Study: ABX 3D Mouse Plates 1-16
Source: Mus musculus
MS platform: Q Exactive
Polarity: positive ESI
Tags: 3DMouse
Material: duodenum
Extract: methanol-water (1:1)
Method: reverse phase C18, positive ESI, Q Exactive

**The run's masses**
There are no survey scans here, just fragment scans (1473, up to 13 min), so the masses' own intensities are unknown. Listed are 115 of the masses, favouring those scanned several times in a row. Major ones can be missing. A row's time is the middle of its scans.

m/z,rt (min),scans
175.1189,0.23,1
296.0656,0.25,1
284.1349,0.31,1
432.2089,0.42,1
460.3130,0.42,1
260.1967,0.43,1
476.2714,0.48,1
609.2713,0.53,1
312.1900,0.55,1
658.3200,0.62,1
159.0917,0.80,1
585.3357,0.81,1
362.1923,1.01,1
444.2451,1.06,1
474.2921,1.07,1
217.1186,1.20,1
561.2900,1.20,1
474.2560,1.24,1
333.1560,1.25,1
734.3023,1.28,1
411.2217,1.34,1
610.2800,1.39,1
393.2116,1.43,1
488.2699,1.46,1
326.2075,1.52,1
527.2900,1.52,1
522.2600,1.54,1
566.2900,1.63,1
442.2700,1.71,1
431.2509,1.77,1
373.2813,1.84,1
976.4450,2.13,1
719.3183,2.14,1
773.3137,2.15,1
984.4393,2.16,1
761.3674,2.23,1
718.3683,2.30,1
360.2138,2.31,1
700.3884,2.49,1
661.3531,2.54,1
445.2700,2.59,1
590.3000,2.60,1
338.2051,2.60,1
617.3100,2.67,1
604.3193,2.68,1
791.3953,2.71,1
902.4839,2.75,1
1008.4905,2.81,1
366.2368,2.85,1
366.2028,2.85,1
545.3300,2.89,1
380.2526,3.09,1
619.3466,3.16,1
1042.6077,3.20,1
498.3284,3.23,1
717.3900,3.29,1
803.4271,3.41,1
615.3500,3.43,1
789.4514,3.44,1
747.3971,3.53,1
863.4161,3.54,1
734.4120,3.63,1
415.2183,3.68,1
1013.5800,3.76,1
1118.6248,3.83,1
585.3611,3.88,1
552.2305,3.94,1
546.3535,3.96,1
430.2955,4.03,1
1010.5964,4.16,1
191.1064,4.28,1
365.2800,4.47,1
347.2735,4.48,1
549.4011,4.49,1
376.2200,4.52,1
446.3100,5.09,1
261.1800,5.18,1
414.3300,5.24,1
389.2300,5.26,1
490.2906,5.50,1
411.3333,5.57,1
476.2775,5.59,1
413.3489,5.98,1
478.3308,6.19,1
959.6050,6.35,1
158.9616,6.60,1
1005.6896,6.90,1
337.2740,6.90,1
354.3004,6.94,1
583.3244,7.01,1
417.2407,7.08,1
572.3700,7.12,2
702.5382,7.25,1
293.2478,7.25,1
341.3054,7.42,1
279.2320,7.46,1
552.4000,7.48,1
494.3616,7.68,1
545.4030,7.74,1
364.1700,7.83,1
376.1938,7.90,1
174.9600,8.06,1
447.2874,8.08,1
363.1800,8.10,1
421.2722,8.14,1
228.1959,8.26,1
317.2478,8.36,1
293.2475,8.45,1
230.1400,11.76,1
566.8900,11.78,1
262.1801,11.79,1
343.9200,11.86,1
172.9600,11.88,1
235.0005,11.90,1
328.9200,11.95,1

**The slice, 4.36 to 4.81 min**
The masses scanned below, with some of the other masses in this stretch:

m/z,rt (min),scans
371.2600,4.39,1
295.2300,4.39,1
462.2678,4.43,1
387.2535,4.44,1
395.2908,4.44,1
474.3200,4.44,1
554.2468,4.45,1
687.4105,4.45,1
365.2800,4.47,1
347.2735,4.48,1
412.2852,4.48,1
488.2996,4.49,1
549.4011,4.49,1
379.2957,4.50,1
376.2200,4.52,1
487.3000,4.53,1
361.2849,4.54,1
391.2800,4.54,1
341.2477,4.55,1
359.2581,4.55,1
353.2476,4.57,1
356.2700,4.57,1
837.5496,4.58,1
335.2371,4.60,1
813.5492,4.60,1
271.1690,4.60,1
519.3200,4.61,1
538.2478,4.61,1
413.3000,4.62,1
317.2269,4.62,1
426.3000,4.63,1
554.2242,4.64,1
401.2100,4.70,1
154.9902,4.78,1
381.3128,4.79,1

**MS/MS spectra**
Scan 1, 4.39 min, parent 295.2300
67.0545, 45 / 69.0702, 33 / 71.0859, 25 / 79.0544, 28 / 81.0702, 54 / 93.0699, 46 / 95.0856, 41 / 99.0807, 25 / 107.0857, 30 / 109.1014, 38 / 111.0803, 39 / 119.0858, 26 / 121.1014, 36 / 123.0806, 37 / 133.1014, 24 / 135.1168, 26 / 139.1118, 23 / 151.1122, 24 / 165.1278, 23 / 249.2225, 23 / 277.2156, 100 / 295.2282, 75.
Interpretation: Low-mass fragments fit 95.0856 C7H11+, 93.0699 C7H9+, 81.0702 C6H9+, 79.0544 C6H7+, 71.0859 C5H11+, 69.0702 C5H9+, 67.0545 C5H7+.

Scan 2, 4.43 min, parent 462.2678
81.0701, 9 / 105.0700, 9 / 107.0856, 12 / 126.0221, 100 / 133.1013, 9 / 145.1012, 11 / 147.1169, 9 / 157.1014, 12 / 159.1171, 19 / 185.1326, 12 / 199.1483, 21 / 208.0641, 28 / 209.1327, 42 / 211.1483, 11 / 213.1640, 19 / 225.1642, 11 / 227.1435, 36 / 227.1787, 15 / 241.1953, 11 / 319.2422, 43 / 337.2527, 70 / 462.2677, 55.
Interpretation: Tentative composition C26H40NO4S+.
Assigned peaks: 81.0701 C6H9+; 105.0700 C8H9+; 107.0856 C8H11+; 126.0221 C2H8NO3S+; 133.1013 C10H13+; 145.1012 C11H13+; 147.1169 C11H15+; 157.1014 C12H13+; 159.1171 C12H15+; 185.1326 C14H17+; 199.1483 C15H19+; 208.0641 C7H14NO4S+; 209.1327 C16H17+; 211.1483 C16H19+; 213.1640 C16H21+; 225.1642 C17H21+; 227.1435 C16H19O+; 241.1953 C18H25+; 319.2422 C24H31+; 337.2527 C24H33O+; 462.2677 C26H40NO4S+ precursor

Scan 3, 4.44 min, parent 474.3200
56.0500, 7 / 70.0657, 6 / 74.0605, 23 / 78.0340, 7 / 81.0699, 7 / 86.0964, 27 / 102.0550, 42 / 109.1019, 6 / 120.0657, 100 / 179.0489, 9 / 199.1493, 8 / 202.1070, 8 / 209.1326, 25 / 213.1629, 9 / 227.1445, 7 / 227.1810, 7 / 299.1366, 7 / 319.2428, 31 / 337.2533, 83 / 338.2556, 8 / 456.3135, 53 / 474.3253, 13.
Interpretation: [M+H-2H2O]+ of C28H47NO7; best candidate, uncertain: Thr-CA, CC(O)C(NC(=O)CCC(C)C1CCC2C3C(O)CC4CC(O)CCC4(C)C3CC(O)C12C)C(=O)O. Likely class: Steroids and steroid derivatives.
Chance of each structure for C28H47NO7 [M+H-2H2O]+: Thr-CA, CC(O)C(NC(=O)CCC(C)C1CCC2C3C(O)CC4CC(O)CCC4(C)C3CC(O)C12C)C(=O)O (0.55); CC(CCC(=O)NC(CCO)C(=O)O)C1CCC2C3C(O)CC4CC(O)CCC4(C)C3CC(O)C12C (in silico) (0.04); none of these (0.41)
Assigned peaks: 56.0500 C3H6N+; 70.0657 C4H8N+; 74.0605 C3H8NO+; 78.0340 C5H4N+; 81.0699 C6H9+; 86.0964 C5H12N+; 102.0550 C4H8NO2+; 109.1019 C8H13+; 120.0657 C4H10NO3+; 179.0489 C13H7O+; 199.1493 C15H19+; 202.1070 C9H16NO4+; 209.1326 C16H17+; 337.2533 C24H33O+; 456.3135 C28H42NO4+; 474.3253 C28H44NO5+ precursor

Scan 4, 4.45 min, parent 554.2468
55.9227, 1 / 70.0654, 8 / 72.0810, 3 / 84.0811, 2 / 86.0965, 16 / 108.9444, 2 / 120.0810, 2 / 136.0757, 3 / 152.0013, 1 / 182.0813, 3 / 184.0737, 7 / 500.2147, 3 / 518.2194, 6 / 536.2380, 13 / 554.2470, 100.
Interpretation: Neutral losses: H2O to 536.2380, 3 H2O to 500.2147. Low-mass fragments fit 120.0810 C8H10N+, 86.0965 C5H12N+, 84.0811 C5H10N+, 72.0810 C4H10N+, 70.0654 C4H8N+. Possible markers: 70.0654 (proline immonium).

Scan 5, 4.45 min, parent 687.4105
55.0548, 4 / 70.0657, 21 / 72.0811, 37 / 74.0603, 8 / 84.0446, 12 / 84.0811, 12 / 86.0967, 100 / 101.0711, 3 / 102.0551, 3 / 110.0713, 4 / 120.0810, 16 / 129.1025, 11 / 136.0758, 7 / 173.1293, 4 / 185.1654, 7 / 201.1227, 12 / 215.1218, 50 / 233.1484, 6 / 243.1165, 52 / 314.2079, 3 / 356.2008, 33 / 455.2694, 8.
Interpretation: Low-mass fragments fit 136.0758 C8H10NO+, 120.0810 C8H10N+, 86.0967 C5H12N+, 84.0811 C5H10N+, 84.0446 C4H6NO+, 74.0603 C3H8NO+, 72.0811 C4H10N+, 70.0657 C4H8N+. Possible markers: 120.0810 (phenylalanine immonium), 86.0967 (leucine or isoleucine immonium), 70.0657 (proline immonium).

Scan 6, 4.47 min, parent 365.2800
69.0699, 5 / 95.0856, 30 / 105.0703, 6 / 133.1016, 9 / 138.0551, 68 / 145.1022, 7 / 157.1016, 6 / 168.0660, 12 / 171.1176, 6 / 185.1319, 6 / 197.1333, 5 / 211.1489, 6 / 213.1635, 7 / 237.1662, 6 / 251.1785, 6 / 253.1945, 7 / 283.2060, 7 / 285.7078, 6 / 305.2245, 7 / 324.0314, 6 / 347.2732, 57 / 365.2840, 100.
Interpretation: Low-mass fragments fit 168.0660 C8H10NO3+, 157.1016 C12H13+, 138.0551 C7H8NO2+, 133.1016 C10H13+, 105.0703 C8H9+, 95.0856 C7H11+, 69.0699 C5H9+.

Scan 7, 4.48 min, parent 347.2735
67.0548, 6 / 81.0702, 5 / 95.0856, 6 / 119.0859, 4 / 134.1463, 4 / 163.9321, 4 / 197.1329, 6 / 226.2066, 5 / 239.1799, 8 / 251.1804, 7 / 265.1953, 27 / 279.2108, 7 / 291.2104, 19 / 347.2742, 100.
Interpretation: Tentative composition C26H35+.
Assigned peaks: 67.0548 C5H7+; 81.0702 C6H9+; 95.0856 C7H11+; 119.0859 C9H11+; 197.1329 C15H17+; 239.1799 C18H23+; 251.1804 C19H23+; 265.1953 C20H25+; 279.2108 C21H27+; 291.2104 C22H27+; 347.2742 C26H35+ precursor

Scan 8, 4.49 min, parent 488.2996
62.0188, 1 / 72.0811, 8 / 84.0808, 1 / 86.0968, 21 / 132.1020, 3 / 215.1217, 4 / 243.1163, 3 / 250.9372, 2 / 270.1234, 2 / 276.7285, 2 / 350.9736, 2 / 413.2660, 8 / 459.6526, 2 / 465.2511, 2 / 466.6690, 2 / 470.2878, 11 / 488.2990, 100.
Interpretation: Ion C26H43NNaO6+, likely [M+Na]+ of C26H43NO6; structure open. A better scan would help confirm this.
Chance of each structure for C26H43NO6 [M+Na]+: CC(CCC(=O)NCC(=O)O)C1CCC2C3CC(O)C4CC(O)CCC4(C)C3CC(O)C12C (0.09); CC(CCC(=O)NCC(=O)O)C1CCC2C3(O)CCC4CC(O)CCC4(C)C3CC(O)C12C (0.06); glycocholic acid, CC(CCC(=O)NCC(=O)O)C1CCC2C3C(O)CC4CC(O)CCC4(C)C3CC(O)C12C (0.03); none of these (0.82)
Assigned peaks: 72.0811 C4H10N+; 84.0808 C5H10N+; 86.0968 C5H12N+; 132.1020 C6H14NO2+; 243.1163 C19H15+; 413.2660 C24H38NaO4+; 470.2878 C26H41NNaO5+; 488.2990 C26H43NNaO6+ precursor

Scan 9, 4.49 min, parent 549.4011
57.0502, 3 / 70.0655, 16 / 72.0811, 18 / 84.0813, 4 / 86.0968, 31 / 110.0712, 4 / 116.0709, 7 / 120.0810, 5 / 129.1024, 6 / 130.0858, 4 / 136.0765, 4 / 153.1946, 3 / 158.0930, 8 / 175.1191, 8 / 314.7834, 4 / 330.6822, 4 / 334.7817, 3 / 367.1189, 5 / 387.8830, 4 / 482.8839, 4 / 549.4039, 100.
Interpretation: Tentative composition C30H53N4O5+.
Chance of each structure for C30H52N4O5 [M+H]+: Arg-HDCA, CC(CCC(=O)NC(CCCNC(=N)N)C(=O)O)C1CCC2C3CC(O)C4CC(O)CCC4(C)C3CCC12C (in silico) (0.07); Arg-DCA, CC(CCC(=O)NC(CCCNC(=N)N)C(=O)O)C1CCC2C3CCC4CC(O)CCC4(C)C3CC(O)C12C (0.06); none of these (0.87)
Assigned peaks: 70.0655 C4H8N+; 72.0811 C4H10N+; 84.0813 C5H10N+; 86.0968 C5H12N+; 110.0712 C5H8N3+; 116.0709 C5H10NO2+; 120.0810 C8H10N+; 130.0858 C6H12NO2+; 136.0765 C8H10NO+; 158.0930 C6H12N3O2+; 175.1191 C6H15N4O2+; 549.4039 C30H53N4O5+ precursor

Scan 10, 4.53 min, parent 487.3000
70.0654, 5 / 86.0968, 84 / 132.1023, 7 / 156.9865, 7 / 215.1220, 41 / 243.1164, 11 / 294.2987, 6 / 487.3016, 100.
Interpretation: Tentative formulas, best first: C28H43N2O3S+, score 0.09. Low-mass fragments fit 132.1023 C6H14NO2+, 86.0968 C5H12N+, 70.0654 C4H8N+. Possible markers: 86.0968 (leucine or isoleucine immonium).

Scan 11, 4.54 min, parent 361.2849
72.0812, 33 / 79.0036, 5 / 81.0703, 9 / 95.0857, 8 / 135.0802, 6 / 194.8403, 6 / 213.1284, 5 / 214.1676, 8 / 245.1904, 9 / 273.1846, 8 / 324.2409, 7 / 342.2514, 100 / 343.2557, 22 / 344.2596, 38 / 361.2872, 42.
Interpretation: Tentative composition C22H37N2O2+.

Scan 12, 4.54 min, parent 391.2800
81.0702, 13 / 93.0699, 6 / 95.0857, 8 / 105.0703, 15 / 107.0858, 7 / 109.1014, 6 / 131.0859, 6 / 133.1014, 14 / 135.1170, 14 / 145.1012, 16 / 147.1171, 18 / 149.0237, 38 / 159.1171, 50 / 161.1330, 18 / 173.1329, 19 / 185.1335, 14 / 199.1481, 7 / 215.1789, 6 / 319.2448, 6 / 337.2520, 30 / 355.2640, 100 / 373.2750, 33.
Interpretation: Low-mass fragments fit 173.1329 C13H17+, 161.1330 C12H17+, 159.1171 C12H15+, 147.1171 C11H15+, 145.1012 C11H13+, 135.1170 C10H15+, 133.1014 C10H13+, 131.0859 C10H11+, 109.1014 C8H13+, 107.0858 C8H11+, 105.0703 C8H9+, 95.0857 C7H11+, 93.0699 C7H9+, 81.0702 C6H9+.

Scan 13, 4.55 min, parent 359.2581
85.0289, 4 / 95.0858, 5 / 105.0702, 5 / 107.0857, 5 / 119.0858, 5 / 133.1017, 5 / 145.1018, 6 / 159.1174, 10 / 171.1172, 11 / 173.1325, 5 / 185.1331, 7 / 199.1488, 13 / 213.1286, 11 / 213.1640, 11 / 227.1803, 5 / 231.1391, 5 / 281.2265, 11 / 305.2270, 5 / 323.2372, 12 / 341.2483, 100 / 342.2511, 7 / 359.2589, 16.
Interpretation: [M+H-2H2O]+ of C23H38O5; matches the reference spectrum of CC(CC(=O)O)C1CCC2C3C(O)CC4CC(O)CCC4(C)C3CC(O)C12C. A positional isomer or stereoisomer could give the same spectrum.
Assigned peaks: 105.0702 C8H9+; 107.0857 C8H11+; 119.0858 C9H11+; 133.1017 C10H13+; 145.1018 C11H13+; 159.1174 C12H15+; 171.1172 C13H15+; 173.1325 C13H17+; 185.1331 C14H17+; 199.1488 C15H19+; 213.1286 C15H17O+; 213.1640 C16H21+; 227.1803 C17H23+; 231.1391 C15H19O2+; 281.2265 C21H29+; 305.2270 C23H29+; 323.2372 C23H31O+; 341.2483 C23H33O2+; 359.2589 C23H35O3+ precursor

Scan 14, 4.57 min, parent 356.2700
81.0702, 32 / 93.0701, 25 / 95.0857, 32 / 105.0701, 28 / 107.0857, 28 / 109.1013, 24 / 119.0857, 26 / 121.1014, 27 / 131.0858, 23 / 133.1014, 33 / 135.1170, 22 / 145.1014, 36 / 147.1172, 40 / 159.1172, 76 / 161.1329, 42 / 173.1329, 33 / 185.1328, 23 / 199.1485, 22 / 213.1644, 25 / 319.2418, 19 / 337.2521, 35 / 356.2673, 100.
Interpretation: Best formula C22H33N3O as [M+H]+; not identified further.
Assigned peaks: 81.0702 C6H9+; 93.0701 C7H9+; 95.0857 C7H11+; 105.0701 C8H9+; 107.0857 C8H11+; 109.1013 C8H13+; 119.0857 C9H11+; 121.1014 C9H13+; 131.0858 C10H11+; 133.1014 C10H13+; 135.1170 C10H15+; 145.1014 C11H13+; 147.1172 C11H15+; 159.1172 C12H15+; 161.1329 C12H17+; 173.1329 C13H17+; 185.1328 C14H17+; 199.1485 C15H19+; 213.1644 C16H21+; 337.2521 C22H31N3+•; 356.2673 C22H34N3O+ precursor

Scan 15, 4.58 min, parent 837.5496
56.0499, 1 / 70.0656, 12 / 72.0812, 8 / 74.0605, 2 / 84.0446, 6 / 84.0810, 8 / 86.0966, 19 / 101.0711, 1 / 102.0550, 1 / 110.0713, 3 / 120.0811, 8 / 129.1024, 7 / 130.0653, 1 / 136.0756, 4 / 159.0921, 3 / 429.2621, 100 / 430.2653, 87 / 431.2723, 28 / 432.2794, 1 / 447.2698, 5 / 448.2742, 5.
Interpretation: Low-mass fragments fit 120.0811 C8H10N+, 86.0966 C5H12N+, 84.0810 C5H10N+, 84.0446 C4H6NO+, 72.0812 C4H10N+, 70.0656 C4H8N+. Possible markers: 86.0966 (leucine or isoleucine immonium).

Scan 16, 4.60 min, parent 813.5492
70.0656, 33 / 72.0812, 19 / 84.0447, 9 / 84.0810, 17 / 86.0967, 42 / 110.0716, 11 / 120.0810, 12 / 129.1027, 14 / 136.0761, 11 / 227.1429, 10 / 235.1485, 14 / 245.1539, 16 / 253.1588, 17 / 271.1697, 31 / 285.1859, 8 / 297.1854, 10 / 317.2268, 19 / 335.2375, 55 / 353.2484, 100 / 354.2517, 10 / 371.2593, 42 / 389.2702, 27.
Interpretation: Low-mass fragments fit 136.0761 C8H10NO+, 120.0810 C8H10N+, 110.0716 C5H8N3+, 86.0967 C5H12N+, 84.0810 C5H10N+, 84.0447 C4H6NO+, 72.0812 C4H10N+, 70.0656 C4H8N+. Possible markers: 86.0967 (leucine or isoleucine immonium), 84.0810 (lysine or pipecolate immonium), 70.0656 (proline immonium).

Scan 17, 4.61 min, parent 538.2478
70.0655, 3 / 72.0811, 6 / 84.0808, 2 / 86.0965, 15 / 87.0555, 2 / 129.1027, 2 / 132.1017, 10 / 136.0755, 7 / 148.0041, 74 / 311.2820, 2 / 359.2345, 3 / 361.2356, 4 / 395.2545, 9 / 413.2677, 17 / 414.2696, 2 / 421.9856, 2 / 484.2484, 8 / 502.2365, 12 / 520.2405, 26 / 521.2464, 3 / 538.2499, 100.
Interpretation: Low-mass fragments fit 86.0965 C5H12N+, 72.0811 C4H10N+. Possible markers: 86.0965 (leucine or isoleucine immonium).

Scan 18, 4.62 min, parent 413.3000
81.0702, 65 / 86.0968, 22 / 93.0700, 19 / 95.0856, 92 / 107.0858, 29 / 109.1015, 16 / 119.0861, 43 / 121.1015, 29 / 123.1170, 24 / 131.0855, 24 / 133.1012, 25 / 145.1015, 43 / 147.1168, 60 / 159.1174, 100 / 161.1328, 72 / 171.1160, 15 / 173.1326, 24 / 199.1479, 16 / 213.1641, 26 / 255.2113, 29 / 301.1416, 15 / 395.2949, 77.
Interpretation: Low-mass fragments fit 173.1326 C13H17+, 161.1328 C12H17+, 159.1174 C12H15+, 147.1168 C11H15+, 145.1015 C11H13+, 133.1012 C10H13+, 131.0855 C10H11+, 123.1170 C9H15+, 121.1015 C9H13+, 119.0861 C9H11+, 109.1015 C8H13+, 107.0858 C8H11+, 95.0856 C7H11+, 93.0700 C7H9+, 86.0968 C5H12N+, 81.0702 C6H9+. Possible markers: 86.0968 (leucine or isoleucine immonium).

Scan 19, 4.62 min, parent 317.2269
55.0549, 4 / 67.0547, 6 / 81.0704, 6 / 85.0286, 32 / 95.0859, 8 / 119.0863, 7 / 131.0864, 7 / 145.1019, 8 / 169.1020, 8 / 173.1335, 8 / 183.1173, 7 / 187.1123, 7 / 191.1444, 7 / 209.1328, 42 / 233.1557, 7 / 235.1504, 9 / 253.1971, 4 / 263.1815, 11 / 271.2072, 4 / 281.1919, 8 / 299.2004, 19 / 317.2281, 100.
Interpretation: Tentative composition C24H29+. A better scan would help confirm this.
Assigned peaks: 55.0549 C4H7+; 67.0547 C5H7+; 81.0704 C6H9+; 95.0859 C7H11+; 119.0863 C9H11+; 131.0864 C10H11+; 145.1019 C11H13+; 169.1020 C13H13+; 173.1335 C13H17+; 183.1173 C14H15+; 209.1328 C16H17+; 317.2281 C24H29+ precursor

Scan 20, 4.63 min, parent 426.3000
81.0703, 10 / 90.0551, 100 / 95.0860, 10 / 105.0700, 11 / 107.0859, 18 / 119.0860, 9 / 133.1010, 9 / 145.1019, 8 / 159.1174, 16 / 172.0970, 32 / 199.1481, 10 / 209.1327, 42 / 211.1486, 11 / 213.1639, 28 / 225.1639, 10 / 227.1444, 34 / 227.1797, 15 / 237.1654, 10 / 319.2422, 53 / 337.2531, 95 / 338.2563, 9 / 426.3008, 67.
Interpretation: Ion C27H40NO3+, likely [M+H-2H2O]+ of C27H43NO5; structure open. Likely class: Steroids and steroid derivatives.
Assigned peaks: 81.0703 C6H9+; 90.0551 C3H8NO2+; 95.0860 C7H11+; 105.0700 C8H9+; 107.0859 C8H11+; 119.0860 C9H11+; 133.1010 C10H13+; 145.1019 C11H13+; 159.1174 C12H15+; 172.0970 C8H14NO3+; 199.1481 C15H19+; 209.1327 C16H17+; 211.1486 C16H19+; 213.1639 C16H21+; 225.1639 C17H21+; 227.1444 C16H19O+; 227.1797 C17H23+; 319.2422 C24H31+; 337.2531 C24H33O+; 426.3008 C27H40NO3+ precursor

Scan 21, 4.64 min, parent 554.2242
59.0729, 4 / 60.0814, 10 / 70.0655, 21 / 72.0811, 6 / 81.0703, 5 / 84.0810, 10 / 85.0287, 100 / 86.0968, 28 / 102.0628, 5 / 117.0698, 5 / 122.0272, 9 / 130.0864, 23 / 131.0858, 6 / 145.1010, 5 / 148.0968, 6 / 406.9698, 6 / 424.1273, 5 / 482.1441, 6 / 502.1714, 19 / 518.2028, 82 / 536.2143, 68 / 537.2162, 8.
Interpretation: The ion is best explained as C26H36NO12+.
Assigned peaks: 60.0814 C3H10N+; 70.0655 C4H8N+; 72.0811 C4H10N+; 81.0703 C6H9+; 84.0810 C5H10N+; 85.0287 C4H5O2+; 86.0968 C5H12N+; 117.0698 C9H9+; 130.0864 C6H12NO2+; 131.0858 C10H11+; 145.1010 C11H13+; 148.0968 C6H14NO3+; 502.1714 C25H28NO10+; 518.2028 C26H32NO10+; 536.2143 C26H34NO11+

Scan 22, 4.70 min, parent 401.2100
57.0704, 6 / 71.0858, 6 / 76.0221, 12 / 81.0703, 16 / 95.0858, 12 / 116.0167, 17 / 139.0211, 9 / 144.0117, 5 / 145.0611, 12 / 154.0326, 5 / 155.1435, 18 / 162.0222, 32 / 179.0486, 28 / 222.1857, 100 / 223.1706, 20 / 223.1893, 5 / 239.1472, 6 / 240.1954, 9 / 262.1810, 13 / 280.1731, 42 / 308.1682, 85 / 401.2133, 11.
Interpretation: Ion C19H33N2O5S+, likely [M+H]+ of C19H32N2O5S; structure open.
Assigned peaks: 57.0704 C4H9+; 71.0858 C5H11+; 76.0221 C2H6NS+; 81.0703 C6H9+; 95.0858 C7H11+; 116.0167 C4H6NOS+; 139.0211 C7H7OS+; 144.0117 C5H6NO2S+; 145.0611 C5H9N2O3+; 154.0326 C7H8NOS+; 155.1435 C10H19O+; 162.0222 C5H8NO3S+; 222.1857 C14H24NO+; 223.1706 C14H23O2+; 239.1472 C14H23OS+; 240.1954 C14H26NO2+; 262.1810 C16H24NO2+; 280.1731 C16H26NOS+; 308.1682 C17H26NO2S+; 401.2133 C19H33N2O5S+ precursor

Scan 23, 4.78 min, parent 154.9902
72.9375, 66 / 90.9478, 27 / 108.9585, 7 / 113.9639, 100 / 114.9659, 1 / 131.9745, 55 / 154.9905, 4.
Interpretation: Likely inorganic or metal-containing ion.

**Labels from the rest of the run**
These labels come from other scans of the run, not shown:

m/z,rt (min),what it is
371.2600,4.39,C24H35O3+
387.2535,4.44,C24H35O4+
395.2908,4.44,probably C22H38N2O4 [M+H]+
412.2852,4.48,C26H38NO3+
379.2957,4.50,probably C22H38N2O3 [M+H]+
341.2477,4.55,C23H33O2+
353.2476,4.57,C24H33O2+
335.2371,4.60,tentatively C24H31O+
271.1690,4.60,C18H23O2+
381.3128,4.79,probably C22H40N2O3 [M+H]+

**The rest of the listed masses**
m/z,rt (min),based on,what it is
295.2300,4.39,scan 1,unknown
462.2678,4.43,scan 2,tentatively C26H40NO4S+
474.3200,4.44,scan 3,"tentatively Thr-CA, C28H47NO7 [M+H-2H2O]+"
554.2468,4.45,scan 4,unknown
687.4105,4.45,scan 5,unknown
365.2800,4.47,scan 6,unknown
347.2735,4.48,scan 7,tentatively C26H35+
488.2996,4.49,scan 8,probably C26H43NO6 [M+Na]+
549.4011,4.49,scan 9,tentatively C30H53N4O5+
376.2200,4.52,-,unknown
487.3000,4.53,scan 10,unknown
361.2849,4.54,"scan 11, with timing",probably [M+H-H2O]+ of the molecule that gives 379.2957 (C22H38N2O3)
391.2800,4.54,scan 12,unknown
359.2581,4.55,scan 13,"putatively CC(CC(=O)O)C1CCC2C3C(O)CC4CC(O)CCC4(C)C3CC(O)C12C, C23H38O5 [M+H-2H2O]+"
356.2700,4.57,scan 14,probably C22H33N3O [M+H]+
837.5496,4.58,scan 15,unknown
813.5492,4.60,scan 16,unknown
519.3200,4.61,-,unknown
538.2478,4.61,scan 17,unknown
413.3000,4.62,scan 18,unknown
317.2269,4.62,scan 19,tentatively C24H29+
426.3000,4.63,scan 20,probably C27H43NO5 [M+H-2H2O]+
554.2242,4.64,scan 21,C26H36NO12+
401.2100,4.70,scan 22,probably C19H32N2O5S [M+H]+
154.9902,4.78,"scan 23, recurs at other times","probably an inorganic or metal-containing ion (perhaps background, or a peak's tail)"

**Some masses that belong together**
- At 4.50 min, 2 masses probably come from one molecule, C22H38N2O3: 379.2957 [M+H]+ and 361.2849 [M+H-H2O]+.